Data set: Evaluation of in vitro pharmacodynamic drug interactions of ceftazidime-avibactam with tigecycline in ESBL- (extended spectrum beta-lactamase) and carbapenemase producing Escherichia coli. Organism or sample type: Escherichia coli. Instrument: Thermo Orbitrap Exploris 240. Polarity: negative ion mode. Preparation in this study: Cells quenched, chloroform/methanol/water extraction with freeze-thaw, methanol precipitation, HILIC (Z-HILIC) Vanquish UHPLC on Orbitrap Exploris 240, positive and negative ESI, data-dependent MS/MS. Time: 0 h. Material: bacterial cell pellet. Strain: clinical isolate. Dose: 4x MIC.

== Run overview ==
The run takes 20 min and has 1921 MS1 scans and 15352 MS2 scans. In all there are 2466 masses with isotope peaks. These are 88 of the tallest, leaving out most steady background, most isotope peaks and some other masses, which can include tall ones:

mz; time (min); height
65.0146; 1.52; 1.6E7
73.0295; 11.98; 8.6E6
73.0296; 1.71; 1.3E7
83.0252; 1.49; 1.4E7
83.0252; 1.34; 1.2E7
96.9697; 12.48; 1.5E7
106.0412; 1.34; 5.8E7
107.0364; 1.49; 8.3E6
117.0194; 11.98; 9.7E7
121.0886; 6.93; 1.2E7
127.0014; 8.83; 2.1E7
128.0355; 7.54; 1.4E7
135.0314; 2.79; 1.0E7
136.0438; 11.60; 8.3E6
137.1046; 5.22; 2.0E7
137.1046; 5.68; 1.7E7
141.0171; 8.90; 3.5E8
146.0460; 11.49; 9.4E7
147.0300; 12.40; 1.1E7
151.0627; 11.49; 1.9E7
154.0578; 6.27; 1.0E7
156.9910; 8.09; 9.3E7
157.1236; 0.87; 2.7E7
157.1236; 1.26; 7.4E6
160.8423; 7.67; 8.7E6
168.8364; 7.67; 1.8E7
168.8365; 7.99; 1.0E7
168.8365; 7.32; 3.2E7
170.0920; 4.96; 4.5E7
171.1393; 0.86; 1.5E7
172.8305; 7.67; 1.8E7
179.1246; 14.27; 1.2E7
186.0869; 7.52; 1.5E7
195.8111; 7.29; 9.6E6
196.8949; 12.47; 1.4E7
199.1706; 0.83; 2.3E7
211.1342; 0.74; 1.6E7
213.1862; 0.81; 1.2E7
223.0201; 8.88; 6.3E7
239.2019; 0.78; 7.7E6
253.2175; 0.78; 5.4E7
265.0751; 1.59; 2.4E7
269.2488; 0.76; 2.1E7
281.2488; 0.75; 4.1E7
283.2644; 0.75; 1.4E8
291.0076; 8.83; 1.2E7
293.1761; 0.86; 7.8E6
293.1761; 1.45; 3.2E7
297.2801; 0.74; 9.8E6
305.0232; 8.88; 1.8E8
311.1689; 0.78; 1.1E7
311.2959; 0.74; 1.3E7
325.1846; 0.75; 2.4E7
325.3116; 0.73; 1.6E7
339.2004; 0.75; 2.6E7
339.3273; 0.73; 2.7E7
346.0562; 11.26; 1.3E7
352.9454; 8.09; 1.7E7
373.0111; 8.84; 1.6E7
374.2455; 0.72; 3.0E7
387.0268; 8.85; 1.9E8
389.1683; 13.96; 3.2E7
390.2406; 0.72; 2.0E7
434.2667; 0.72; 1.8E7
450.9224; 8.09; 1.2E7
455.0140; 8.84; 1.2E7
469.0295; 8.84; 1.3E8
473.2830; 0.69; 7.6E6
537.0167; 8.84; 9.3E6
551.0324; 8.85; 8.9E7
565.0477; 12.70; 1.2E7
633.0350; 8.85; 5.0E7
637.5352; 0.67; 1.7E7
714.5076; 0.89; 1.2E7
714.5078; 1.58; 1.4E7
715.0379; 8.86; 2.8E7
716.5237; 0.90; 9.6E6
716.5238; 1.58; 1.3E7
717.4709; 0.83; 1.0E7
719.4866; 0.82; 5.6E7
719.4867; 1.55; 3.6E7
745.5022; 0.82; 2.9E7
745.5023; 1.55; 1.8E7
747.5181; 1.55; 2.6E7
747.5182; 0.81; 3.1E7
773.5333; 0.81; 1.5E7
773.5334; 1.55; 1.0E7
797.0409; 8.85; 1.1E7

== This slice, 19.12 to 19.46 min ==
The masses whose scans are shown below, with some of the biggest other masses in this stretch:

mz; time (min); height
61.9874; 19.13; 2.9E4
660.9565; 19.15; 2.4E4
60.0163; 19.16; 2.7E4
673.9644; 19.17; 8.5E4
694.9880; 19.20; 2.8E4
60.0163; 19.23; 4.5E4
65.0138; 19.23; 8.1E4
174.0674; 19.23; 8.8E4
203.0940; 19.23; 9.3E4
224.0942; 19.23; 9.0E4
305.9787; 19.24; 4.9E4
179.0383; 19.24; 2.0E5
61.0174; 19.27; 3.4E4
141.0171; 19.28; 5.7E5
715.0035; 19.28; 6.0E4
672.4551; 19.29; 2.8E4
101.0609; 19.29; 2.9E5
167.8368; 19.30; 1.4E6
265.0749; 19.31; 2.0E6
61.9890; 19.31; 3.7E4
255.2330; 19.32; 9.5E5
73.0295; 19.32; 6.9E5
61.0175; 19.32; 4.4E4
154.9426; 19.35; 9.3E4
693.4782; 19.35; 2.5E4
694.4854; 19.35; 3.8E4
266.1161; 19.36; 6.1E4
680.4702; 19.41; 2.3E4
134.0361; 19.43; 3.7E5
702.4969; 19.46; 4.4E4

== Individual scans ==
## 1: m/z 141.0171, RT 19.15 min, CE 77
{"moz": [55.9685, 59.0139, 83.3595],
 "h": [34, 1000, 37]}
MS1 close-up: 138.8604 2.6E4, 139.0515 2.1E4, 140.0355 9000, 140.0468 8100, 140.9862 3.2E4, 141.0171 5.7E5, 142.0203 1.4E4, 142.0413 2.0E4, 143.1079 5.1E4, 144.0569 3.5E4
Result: Tentative composition C4H6NaO4-. Another ion of the same compound would help confirm this.
Assigned peaks:
59.0139 C2H3O2- loss of C2H3NaO2

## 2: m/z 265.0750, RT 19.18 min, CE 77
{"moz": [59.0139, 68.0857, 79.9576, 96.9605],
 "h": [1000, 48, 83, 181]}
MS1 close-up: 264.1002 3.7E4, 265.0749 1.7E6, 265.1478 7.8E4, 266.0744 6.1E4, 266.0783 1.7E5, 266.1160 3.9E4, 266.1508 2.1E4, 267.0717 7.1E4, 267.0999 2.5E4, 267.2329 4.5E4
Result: Tentative composition C10H17O6S-. A better scan would help confirm this.
Assigned peaks:
59.0139 C2H3O2-
96.9605 HO4S- loss of C10H16O2

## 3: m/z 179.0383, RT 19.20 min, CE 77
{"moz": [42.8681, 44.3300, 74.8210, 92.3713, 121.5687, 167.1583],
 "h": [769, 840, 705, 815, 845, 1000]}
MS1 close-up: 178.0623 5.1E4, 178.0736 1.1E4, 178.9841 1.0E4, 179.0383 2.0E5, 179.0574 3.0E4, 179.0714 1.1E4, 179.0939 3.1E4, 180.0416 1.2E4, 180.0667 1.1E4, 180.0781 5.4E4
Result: Tentative composition C6H11O4S-. A better scan would help confirm this. Some main peaks are unassigned, so the spectrum may be mixed.

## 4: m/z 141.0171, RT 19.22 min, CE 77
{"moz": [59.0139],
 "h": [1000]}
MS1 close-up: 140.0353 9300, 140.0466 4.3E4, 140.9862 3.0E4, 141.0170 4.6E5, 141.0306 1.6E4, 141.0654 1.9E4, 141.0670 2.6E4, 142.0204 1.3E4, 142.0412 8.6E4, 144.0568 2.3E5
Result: Tentative composition C4H6NaO4-. Another ion of the same compound would help confirm this.
Assigned peaks:
59.0139 C2H3O2- loss of C2H3NaO2

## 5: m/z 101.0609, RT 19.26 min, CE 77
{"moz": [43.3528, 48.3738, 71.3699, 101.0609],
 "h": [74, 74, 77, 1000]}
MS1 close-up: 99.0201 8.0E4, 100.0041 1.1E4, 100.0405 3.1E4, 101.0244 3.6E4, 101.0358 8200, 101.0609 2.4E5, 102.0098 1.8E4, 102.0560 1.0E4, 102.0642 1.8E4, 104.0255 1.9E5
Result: Composition C5H9O2-; not identified further. A better scan would help confirm this.

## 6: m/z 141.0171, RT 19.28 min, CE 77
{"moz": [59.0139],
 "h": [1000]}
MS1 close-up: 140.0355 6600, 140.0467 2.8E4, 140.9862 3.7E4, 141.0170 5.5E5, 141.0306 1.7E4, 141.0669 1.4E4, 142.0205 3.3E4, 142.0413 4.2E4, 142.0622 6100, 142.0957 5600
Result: Tentative composition C4H6NaO4-. Another ion of the same compound would help confirm this.
Assigned peaks:
59.0139 C2H3O2- loss of C2H3NaO2

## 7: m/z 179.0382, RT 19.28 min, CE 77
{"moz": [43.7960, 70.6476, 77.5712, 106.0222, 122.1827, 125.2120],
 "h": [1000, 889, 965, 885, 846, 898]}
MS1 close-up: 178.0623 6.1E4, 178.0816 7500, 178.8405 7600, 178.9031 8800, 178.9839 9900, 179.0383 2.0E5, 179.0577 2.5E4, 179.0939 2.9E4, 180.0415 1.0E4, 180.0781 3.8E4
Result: Tentative composition C6H11O4S-. A better scan would help confirm this. Some main peaks are unassigned, so the spectrum may be mixed.

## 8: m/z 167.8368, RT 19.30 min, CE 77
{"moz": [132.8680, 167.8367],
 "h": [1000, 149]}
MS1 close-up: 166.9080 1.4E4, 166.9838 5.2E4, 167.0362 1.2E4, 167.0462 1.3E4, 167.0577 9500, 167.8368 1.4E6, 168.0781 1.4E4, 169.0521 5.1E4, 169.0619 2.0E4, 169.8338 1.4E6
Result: Reads as inorganic or metal-containing ion.

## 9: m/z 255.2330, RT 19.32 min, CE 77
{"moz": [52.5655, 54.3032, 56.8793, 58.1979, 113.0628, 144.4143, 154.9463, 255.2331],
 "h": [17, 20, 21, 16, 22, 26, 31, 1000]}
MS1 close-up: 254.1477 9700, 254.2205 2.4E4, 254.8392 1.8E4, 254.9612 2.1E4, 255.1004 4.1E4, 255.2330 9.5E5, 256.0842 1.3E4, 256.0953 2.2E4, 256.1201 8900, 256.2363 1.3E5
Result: Composition C16H31O2-; not identified further. A better scan would help confirm this.

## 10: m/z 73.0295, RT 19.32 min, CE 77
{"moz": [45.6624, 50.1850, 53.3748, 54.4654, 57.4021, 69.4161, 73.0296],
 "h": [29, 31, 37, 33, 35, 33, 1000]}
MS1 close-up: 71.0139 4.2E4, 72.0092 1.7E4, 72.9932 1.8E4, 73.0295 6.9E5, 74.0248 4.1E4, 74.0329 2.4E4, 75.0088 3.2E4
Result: Tentative composition C3H5O2-. A better scan would help confirm this.

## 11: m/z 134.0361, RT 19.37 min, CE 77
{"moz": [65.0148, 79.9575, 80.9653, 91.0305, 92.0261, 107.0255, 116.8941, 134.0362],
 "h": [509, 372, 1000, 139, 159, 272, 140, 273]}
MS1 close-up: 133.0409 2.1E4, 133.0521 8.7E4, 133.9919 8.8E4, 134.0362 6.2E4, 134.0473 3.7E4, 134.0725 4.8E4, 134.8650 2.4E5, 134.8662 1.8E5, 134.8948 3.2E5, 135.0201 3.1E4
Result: Ion C6H4N3O-, likely [M-H]- of C6H5N3O; structure open. The spectrum may be mixed.

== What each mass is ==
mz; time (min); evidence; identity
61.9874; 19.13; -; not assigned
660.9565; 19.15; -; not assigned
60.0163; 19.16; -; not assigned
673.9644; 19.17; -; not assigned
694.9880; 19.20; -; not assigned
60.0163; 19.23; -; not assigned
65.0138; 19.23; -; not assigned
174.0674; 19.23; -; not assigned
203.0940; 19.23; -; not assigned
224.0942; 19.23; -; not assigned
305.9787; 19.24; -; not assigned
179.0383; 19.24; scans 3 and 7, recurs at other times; tentatively C6H11O4S- (the spectrum may be mixed) (perhaps background, or a peak's tail)
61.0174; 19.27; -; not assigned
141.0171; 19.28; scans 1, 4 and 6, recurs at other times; tentatively C4H6NaO4- (perhaps background, or a peak's tail)
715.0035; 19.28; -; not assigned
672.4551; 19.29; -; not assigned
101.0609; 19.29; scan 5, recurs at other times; probably C5H9O2- (perhaps background, or a peak's tail)
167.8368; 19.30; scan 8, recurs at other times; probably an inorganic or metal-containing ion (perhaps background, or a peak's tail)
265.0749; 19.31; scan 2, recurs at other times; tentatively C10H17O6S- (perhaps background, or a peak's tail)
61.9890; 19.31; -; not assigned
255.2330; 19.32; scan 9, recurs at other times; probably C16H31O2- (perhaps background, or a peak's tail)
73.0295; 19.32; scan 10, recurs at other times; tentatively C3H5O2- (perhaps background, or a peak's tail)
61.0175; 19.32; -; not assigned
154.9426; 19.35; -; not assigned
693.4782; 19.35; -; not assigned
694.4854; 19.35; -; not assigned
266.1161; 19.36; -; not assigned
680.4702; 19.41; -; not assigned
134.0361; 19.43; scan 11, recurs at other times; probably C6H5N3O [M-H]- (the spectrum may be mixed) (perhaps background, or a peak's tail)
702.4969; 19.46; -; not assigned